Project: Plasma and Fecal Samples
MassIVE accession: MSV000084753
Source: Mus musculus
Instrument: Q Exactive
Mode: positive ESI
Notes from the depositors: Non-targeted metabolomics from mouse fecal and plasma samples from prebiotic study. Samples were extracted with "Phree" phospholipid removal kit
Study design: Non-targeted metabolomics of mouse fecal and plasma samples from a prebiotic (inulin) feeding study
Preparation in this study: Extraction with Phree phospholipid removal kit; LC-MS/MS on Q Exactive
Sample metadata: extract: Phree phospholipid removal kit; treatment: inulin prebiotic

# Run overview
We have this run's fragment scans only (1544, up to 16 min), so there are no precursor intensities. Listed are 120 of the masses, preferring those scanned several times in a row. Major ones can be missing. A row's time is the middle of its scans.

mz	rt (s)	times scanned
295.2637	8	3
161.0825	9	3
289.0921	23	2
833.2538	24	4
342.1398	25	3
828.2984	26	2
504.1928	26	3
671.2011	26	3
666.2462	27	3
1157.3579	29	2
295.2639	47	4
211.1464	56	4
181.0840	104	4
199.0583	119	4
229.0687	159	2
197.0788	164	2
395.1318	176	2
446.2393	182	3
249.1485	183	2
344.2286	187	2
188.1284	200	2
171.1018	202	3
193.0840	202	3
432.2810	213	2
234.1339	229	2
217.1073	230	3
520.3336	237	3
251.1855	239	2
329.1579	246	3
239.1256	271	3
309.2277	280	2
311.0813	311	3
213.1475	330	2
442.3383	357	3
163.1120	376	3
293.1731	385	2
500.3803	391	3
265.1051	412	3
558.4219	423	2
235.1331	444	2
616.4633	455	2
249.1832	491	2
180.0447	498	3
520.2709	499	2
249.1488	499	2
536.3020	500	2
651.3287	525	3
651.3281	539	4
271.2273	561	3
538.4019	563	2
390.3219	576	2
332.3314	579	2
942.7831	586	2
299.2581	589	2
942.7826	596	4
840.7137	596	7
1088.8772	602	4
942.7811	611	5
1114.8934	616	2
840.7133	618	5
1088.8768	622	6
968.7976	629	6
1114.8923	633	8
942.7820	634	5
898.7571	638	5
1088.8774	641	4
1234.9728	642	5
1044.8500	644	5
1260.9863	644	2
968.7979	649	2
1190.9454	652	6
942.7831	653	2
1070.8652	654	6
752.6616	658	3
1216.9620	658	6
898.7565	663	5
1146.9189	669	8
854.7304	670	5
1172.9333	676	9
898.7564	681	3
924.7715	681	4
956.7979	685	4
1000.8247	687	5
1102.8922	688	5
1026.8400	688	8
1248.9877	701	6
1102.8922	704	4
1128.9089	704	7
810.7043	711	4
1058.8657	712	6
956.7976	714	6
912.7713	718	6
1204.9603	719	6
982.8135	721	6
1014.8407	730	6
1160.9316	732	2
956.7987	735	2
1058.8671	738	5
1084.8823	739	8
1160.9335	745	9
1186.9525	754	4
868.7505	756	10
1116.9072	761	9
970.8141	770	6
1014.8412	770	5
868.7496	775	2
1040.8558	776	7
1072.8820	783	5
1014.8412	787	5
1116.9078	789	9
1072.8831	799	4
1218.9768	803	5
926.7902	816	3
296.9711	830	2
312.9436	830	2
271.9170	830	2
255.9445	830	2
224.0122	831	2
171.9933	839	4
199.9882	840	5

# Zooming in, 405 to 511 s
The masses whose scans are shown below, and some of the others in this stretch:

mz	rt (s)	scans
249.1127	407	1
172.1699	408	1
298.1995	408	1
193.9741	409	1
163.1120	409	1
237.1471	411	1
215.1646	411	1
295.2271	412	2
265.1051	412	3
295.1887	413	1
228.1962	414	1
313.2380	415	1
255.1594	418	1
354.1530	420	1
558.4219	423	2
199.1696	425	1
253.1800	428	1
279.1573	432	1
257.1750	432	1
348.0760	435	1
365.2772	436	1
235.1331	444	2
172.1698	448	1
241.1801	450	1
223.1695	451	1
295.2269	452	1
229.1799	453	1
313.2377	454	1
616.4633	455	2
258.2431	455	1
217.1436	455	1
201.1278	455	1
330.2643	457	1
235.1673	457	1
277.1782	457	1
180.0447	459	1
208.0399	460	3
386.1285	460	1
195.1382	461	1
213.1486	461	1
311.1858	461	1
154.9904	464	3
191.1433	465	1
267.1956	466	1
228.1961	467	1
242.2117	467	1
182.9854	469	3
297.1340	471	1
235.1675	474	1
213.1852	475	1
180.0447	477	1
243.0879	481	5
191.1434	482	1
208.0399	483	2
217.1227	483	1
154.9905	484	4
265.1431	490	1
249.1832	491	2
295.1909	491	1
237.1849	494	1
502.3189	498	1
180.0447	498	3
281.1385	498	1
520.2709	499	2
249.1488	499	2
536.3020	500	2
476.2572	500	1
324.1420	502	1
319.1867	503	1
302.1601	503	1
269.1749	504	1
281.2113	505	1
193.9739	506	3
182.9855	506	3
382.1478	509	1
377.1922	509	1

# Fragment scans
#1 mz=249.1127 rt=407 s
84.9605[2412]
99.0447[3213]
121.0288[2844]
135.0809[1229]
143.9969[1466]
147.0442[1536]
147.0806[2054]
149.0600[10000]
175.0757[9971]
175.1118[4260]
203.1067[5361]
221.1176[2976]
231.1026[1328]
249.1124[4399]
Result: Ion C14H17O4+, likely [M+H]+ of C14H16O4; structure open.
Fragment ions: 99.0447 C5H7O2+; 121.0288 C7H5O2+; 135.0809 C9H11O+; 147.0442 C9H7O2+; 147.0806 C10H11O+; 149.0600 C9H9O2+; 175.0757 C11H11O2+ (loss of C3H6O2); 175.1118 C12H15O+ (loss of C2H2O3); 203.1067 C13H15O2+ (loss of CH2O2); 221.1176 C13H17O3+ (loss of CO); 231.1026 C14H15O3+ (loss of H2O); 249.1124 precursor

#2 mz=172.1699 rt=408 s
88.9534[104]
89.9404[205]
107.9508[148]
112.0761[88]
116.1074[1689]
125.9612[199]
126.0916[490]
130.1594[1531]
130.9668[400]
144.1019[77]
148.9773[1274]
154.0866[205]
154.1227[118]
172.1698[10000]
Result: [M+H]+ of C10H21NO; best candidate, uncertain: N,N-Dibutylacetamide, CCCCN(CCCC)C(C)=O. Likely class: Carboxylic acids and derivatives. A better scan would help confirm this.
Chance of each structure for C10H21NO [M+H]+: N,N-Dibutylacetamide, CCCCN(CCCC)C(C)=O: 0.61; other: 0.39
Fragment ions: 116.1074 C6H14NO+ (loss of C4H8); 130.1594 C8H20N+ (loss of C2H2O); 172.1698 precursor

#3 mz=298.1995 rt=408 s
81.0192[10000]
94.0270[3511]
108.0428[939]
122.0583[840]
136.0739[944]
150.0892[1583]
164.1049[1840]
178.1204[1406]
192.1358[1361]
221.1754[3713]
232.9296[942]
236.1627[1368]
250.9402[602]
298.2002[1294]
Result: Formula candidates: C14H29NNaO4+, score 0.22.

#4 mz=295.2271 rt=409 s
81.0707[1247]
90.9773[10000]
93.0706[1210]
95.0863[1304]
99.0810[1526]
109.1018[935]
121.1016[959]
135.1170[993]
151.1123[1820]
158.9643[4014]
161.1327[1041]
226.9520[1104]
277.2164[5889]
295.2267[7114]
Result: The ion is C18H31O3+.

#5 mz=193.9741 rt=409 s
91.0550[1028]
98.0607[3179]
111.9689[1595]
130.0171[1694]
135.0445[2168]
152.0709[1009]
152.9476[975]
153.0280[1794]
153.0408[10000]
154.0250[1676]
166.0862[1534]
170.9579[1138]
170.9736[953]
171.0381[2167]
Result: Not annotated.

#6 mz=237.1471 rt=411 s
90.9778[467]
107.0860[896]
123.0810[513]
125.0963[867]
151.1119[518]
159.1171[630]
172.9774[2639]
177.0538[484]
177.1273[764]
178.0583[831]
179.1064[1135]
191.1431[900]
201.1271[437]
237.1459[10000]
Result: The ion is C12H22NaO3+. Another ion of the same compound would help confirm this.

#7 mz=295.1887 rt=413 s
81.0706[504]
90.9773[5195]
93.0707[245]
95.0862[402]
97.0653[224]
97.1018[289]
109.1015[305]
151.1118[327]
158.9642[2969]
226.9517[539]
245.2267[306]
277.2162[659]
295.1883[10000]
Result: Ion formula probably C15H28NaO4+.

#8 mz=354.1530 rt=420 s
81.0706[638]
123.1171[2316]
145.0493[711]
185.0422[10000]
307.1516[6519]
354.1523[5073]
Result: Ion formula probably C15H25NNaO7+.
Fragment ions: 81.0706 C6H9+; 123.1171 C9H15+; 145.0493 C6H9O4+; 185.0422 C6H10NaO5+; 354.1523 precursor

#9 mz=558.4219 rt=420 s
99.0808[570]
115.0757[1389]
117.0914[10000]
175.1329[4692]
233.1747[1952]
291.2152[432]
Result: [M+NH4]+ of C27H56O10; best candidate, uncertain: PPG (9), CC(O)COC(C)COC(C)COC(C)COC(C)COC(C)COC(C)COC(C)COC(C)CO.
Chance of each structure for C27H56O10 [M+NH4]+: PPG (9), CC(O)COC(C)COC(C)COC(C)COC(C)COC(C)COC(C)COC(C)COC(C)CO: 0.67; other: 0.33
Fragment ions: 99.0808 C6H11O+; 115.0757 C6H11O2+; 117.0914 C6H13O2+; 175.1329 C9H19O3+; 233.1747 C12H25O4+

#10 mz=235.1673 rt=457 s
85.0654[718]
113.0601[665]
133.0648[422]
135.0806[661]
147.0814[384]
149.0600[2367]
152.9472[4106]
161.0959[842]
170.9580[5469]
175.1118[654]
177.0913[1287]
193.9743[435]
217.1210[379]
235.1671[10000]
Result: The ion is C13H24NaO2+. Another ion of the same compound would help confirm this. Much of the strong signal is not assigned to this ion.

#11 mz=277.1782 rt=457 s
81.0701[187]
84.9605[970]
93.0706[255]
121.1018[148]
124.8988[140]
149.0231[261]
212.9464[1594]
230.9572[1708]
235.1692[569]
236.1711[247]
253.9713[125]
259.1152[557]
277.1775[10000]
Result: Reads as inorganic or metal-containing ion.

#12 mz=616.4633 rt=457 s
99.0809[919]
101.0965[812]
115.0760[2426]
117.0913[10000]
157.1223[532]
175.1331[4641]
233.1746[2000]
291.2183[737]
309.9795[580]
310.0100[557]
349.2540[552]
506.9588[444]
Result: PPG (10), CC(O)COC(C)COC(C)COC(C)COC(C)COC(C)COC(C)COC(C)COC(C)COC(C)CO or a close isomer (C30H62O11, [M+NH4]+).
Chance of each structure for C30H62O11 [M+NH4]+: PPG (10), CC(O)COC(C)COC(C)COC(C)COC(C)COC(C)COC(C)COC(C)COC(C)COC(C)CO: 0.48; CC(O)COC(C)COC(C)COC(C)COC(C)COCC(C)OCC(C)OCC(C)OCC(C)OCC(C)O: 0.10; other: 0.42
Fragment ions: 99.0809 C6H11O+; 101.0965 C6H13O+; 115.0760 C6H11O2+; 117.0913 C6H13O2+; 157.1223 C9H17O2+; 175.1331 C9H19O3+; 233.1746 C12H25O4+; 291.2183 C15H31O5+

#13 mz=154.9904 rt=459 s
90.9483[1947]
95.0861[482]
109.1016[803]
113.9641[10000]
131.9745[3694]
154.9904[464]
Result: Likely iron adduct ion: FeC4H7N2O+.

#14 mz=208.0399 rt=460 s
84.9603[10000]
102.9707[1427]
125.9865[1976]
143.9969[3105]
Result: Likely calcium adduct ion: CaC7H10N3O2+.

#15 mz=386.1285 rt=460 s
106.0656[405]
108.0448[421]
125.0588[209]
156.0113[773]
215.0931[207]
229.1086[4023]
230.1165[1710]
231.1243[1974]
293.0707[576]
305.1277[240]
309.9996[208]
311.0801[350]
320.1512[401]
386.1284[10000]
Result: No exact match. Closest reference: Sulfapyrazole, Cc1cc(NS(=O)(=O)c2ccc(N)cc2)n(-c2ccccc2)n1 ([M+H]+ 329.1067), shifted by +57.0215 (+C2H3NO). Likely C18H19N5O3S, observed as [M+H]+. The link is tentative.
Fragment ions: 106.0656 C7H8N+; 108.0448 C6H6NO+; 156.0113 C6H6NO2S+; 215.0931 C11H11N4O+; 229.1086 C12H13N4O+; 230.1165 C12H14N4O+•; 231.1243 C12H15N4O+; 293.0707 C12H13N4O3S+ (loss of C6H7N); 386.1284 precursor

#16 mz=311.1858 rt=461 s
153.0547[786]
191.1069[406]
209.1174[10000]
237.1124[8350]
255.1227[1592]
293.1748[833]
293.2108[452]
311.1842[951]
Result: Ion C17H27O5+, likely [M+H]+ of C17H26O5; structure open.
Fragment ions: 153.0547 C8H9O3+; 191.1069 C12H15O2+; 209.1174 C12H17O3+; 237.1124 C13H17O4+ (loss of C4H10O); 255.1227 C13H19O5+ (loss of C4H8); 293.1748 C17H25O4+ (loss of H2O); 311.1842 precursor

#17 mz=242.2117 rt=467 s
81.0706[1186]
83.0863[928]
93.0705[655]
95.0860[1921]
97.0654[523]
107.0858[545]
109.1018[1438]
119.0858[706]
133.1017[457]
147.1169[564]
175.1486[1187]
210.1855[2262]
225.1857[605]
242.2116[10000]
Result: Tentatively methyl (Z)-13-aminotridec-8-enoate, COC(=O)CCCCCCC=CCCCCN or a related isomer (C14H27NO2, [M+H]+).
Fragment ions: 81.0706 C6H9+; 83.0863 C6H11+; 93.0705 C7H9+; 95.0860 C7H11+; 97.0654 C6H9O+; 107.0858 C8H11+; 109.1018 C8H13+; 119.0858 C9H11+; 133.1017 C10H13+; 147.1169 C11H15+; 175.1486 C13H19+; 210.1855 C13H24NO+ (loss of CH4O); 225.1857 C14H25O2+ (loss of NH3); 242.2116 precursor

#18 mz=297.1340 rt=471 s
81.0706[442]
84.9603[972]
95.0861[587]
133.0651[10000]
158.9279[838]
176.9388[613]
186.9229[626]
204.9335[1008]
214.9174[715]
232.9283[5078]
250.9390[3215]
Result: Ion C15H21O6+, likely [M+H]+ of C15H20O6; structure open.
Fragment ions: 81.0706 C6H9+; 95.0861 C7H11+; 133.0651 C9H9O+

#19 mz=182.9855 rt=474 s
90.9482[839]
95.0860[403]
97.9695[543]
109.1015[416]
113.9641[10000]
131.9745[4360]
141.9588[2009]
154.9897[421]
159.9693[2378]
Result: Reads as inorganic or metal-containing ion. A better scan would help confirm this.

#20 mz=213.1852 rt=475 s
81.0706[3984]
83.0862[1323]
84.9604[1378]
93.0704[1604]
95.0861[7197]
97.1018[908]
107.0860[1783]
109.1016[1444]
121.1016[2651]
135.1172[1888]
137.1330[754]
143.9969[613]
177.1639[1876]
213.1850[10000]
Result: The ion is C13H25O2+.
Fragment ions: 81.0706 C6H9+; 83.0862 C6H11+; 93.0704 C7H9+; 95.0861 C7H11+; 97.1018 C7H13+; 107.0860 C8H11+; 109.1016 C8H13+; 135.1172 C10H15+; 137.1330 C10H17+ (loss of C3H8O2); 177.1639 C13H21+ (loss of 2 H2O); 213.1850 precursor

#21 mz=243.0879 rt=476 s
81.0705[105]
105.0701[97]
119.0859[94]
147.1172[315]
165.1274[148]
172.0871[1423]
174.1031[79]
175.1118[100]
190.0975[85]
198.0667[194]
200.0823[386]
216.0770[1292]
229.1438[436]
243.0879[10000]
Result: Likely lumichrome, Cc1cc2nc3[nH]c(=O)[nH]c(=O)c3nc2cc1C (C12H10N4O2, [M+H]+).
Chance of each structure for C12H10N4O2 [M+H]+: lumichrome, Cc1cc2nc3[nH]c(=O)[nH]c(=O)c3nc2cc1C: 0.75; other: 0.25
Fragment ions: 105.0701 C8H9+; 119.0859 C9H11+; 172.0871 C10H10N3+ (loss of C2HNO2); 198.0667 C11H8N3O+ (loss of CH3NO); 200.0823 C11H10N3O+ (loss of HNCO); 216.0770 C11H10N3O2+ (loss of HCN); 243.0879 precursor

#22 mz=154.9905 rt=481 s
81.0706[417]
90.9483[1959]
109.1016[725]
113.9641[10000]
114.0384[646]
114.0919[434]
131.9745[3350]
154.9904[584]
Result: Likely iron adduct ion: FeC4H7N2O+.

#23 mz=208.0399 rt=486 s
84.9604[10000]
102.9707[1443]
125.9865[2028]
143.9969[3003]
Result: Likely calcium adduct ion: CaC7H10N3O2+.

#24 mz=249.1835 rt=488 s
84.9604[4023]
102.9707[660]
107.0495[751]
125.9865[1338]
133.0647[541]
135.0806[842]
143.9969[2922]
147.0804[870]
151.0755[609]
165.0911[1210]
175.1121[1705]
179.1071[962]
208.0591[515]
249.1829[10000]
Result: By mass alone: 147.0804 C10H11O+, 135.0806 C9H11O+, 133.0647 C9H9O+, 107.0495 C7H7O+.

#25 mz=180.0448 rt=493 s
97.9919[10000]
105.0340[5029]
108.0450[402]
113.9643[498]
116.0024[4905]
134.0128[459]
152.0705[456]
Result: Likely calcium adduct ion: CaC6H10N3O+.

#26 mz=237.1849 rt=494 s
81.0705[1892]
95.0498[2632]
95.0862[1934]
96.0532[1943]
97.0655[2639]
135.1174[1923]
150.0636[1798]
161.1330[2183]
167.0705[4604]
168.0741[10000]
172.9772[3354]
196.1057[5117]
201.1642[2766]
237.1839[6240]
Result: Precursor loses 2 H2O to 201.1642. By mass alone: 161.1330 C12H17+, 135.1174 C10H15+, 97.0655 C6H9O+, 95.0862 C7H11+, 95.0498 C6H7O+, 81.0705 C6H9+.

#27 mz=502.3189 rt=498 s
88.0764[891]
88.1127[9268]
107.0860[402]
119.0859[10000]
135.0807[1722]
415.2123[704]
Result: Formula candidates: C26H48NO6S+, score 0.12. By mass alone: 135.0807 C9H11O+, 119.0859 C9H11+, 88.1127 C5H14N+, 88.0764 C4H10NO+.

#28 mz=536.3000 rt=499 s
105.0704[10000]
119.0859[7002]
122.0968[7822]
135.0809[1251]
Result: By mass alone: 135.0809 C9H11O+, 122.0968 C8H12N+, 119.0859 C9H11+, 105.0704 C8H9+.

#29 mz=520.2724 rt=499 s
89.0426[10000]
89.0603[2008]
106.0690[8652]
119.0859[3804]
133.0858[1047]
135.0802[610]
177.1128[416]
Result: Formula candidates: C28H42NO6S+, score 0.17. By mass alone: 133.0858 C6H13O3+, 119.0859 C9H11+, 89.0603 C4H9O2+.

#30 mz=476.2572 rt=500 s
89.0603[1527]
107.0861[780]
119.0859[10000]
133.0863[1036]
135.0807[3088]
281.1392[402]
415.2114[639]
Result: By mass alone: 135.0807 C9H11O+, 133.0863 C6H13O3+, 119.0859 C9H11+, 107.0861 C8H11+, 89.0603 C4H9O2+.

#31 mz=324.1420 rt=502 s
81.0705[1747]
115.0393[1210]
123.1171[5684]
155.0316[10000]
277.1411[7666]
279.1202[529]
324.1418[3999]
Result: Ion C14H23NNaO6+, likely [M+Na]+ of C14H23NO6; structure open.
Fragment ions: 81.0705 C6H9+; 115.0393 C5H7O3+; 123.1171 C9H15+; 155.0316 C5H8NaO4+; 279.1202 C13H20NaO5+ (loss of CH3NO); 324.1418 precursor

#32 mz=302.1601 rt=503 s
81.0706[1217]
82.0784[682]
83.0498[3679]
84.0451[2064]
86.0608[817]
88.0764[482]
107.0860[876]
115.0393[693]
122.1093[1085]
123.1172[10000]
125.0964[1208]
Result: Elutes with scan 31, and the two masses fit one molecule, C14H23NO6, as [M+Na]+ there and [M+H]+ here. The ion is then C14H24NO6+.
Fragment ions: 81.0706 C6H9+; 83.0498 C5H7O+; 84.0451 C4H6NO+; 86.0608 C4H8NO+; 88.0764 C4H10NO+; 107.0860 C8H11+; 115.0393 C5H7O3+; 123.1172 C9H15+; 125.0964 C8H13O+

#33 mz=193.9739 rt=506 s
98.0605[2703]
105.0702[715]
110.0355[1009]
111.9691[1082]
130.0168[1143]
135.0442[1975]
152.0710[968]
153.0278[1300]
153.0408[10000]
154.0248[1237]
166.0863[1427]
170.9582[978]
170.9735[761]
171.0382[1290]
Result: Unassigned.

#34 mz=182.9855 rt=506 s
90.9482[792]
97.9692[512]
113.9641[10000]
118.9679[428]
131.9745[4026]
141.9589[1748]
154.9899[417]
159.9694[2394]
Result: Reads as inorganic or metal-containing ion. A better scan would help confirm this.

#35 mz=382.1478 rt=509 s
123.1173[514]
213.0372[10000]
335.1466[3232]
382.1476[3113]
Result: Ion formula probably C16H25NNaO8+.
Fragment ions: 123.1173 C9H15+; 213.0372 C7H10NaO6+; 382.1476 precursor

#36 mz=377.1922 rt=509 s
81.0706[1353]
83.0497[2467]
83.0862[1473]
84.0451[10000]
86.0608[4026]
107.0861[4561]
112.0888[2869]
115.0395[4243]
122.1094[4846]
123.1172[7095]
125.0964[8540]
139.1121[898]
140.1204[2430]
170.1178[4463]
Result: Formula candidates: C16H29N2O8+, score 0.65. If right, neutral C16H28N2O8, [M+H]+. If C16H29N2O8+: assigned ions: 170.1178 C9H16NO2+, 139.1121 C9H15O+, 125.0964 C8H13O+, 123.1172 C9H15+, 115.0395 C5H7O3+, 107.0861 C8H11+, 86.0608 C4H8NO+, 84.0451 C4H6NO+, 83.0862 C6H11+, 83.0497 C5H7O+, 81.0706 C6H9+.

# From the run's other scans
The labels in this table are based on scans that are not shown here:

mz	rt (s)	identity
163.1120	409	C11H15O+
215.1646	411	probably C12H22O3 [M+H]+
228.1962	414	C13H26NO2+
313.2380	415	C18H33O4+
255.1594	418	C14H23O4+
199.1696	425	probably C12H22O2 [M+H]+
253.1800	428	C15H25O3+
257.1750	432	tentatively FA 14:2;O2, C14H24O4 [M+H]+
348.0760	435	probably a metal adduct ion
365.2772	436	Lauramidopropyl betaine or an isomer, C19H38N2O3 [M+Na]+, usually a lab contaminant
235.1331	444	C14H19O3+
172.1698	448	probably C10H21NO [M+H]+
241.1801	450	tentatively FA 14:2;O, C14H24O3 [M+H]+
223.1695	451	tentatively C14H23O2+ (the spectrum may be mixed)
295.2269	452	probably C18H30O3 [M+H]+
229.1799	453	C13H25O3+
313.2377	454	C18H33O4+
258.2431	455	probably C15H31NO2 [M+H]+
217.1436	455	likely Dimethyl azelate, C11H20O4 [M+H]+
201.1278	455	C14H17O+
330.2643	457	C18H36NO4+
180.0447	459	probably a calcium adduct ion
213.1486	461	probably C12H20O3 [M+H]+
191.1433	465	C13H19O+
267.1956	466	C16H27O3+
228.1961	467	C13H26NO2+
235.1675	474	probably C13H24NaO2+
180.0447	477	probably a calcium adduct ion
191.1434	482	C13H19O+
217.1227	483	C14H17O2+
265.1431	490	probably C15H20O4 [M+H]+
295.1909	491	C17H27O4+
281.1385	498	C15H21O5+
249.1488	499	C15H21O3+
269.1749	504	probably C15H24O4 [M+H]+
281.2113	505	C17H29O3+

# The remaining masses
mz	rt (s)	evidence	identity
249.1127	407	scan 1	probably C14H16O4 [M+H]+
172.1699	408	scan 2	tentatively N,N-Dibutylacetamide, C10H21NO [M+H]+, usually a lab contaminant
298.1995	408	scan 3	unassigned
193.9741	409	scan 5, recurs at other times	unassigned (perhaps background, or a peak's tail)
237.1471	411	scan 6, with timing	probably [M+Na]+ of the molecule that gives 215.1646 (C12H22O3)
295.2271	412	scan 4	probably C18H31O3+
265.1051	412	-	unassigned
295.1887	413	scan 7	tentatively C15H28NaO4+
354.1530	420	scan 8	tentatively C15H25NNaO7+
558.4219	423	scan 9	tentatively PPG (9), C27H56O10 [M+NH4]+, usually a lab contaminant
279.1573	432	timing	probably [M+Na]+ of the molecule that gives 257.1750 (tentatively FA 14:2;O2)
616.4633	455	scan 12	PPG (10) or an isomer, C30H62O11 [M+NH4]+, usually a lab contaminant
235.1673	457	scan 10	probably C13H24NaO2+ (the spectrum may be mixed)
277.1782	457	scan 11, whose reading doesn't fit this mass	unassigned
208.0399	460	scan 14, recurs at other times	probably a calcium adduct ion (perhaps background, or a peak's tail)
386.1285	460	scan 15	probably C18H19N5O3S [M+H]+
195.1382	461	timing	probably [M+H-H2O]+ of the molecule that gives 213.1486 (C12H20O3)
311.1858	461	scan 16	probably C17H26O5 [M+H]+
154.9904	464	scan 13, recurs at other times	probably an iron adduct ion (perhaps background, or a peak's tail)
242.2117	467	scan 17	tentatively methyl (Z)-13-aminotridec-8-enoate or an isomer, C14H27NO2 [M+H]+
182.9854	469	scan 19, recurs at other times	probably an inorganic or metal-containing ion (perhaps background, or a peak's tail)
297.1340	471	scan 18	probably C15H20O6 [M+H]+
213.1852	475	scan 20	C13H25O2+
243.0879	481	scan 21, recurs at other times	likely lumichrome, C12H10N4O2 [M+H]+ (perhaps background, or a peak's tail)
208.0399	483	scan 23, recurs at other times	probably a calcium adduct ion (perhaps background, or a peak's tail)
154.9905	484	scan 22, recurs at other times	probably an iron adduct ion (perhaps background, or a peak's tail)
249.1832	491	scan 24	unassigned
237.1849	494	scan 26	unassigned
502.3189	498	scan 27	unassigned
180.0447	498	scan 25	probably a calcium adduct ion
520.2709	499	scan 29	unassigned
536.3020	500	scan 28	unassigned
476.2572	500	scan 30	unassigned
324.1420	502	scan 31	probably C14H23NO6 [M+Na]+
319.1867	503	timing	probably [M+NH4]+ of the molecule that gives 324.1420 (C14H23NO6)
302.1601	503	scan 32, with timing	probably [M+H]+ of the molecule that gives 324.1420 (C14H23NO6)
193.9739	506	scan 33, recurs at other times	unassigned (perhaps background, or a peak's tail)
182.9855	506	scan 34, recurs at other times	probably an inorganic or metal-containing ion (perhaps background, or a peak's tail)
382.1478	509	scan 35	tentatively C16H25NNaO8+
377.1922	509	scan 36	unassigned

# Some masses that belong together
- At 411 s, 2 masses probably come from one molecule, C12H22O3: 215.1646 [M+H]+ and 237.1471 [M+Na]+.
- At 432 s, 2 masses probably come from one molecule, tentatively FA 14:2;O2 (C14H24O4): 257.1750 [M+H]+ and 279.1573 [M+Na]+.
- At 461 s, 2 masses probably come from one molecule, C12H20O3: 213.1486 [M+H]+ and 195.1382 [M+H-H2O]+.
- At 502 s, 3 masses probably come from one molecule, C14H23NO6: 324.1420 [M+Na]+, 302.1601 [M+H]+ and 319.1867 [M+NH4]+.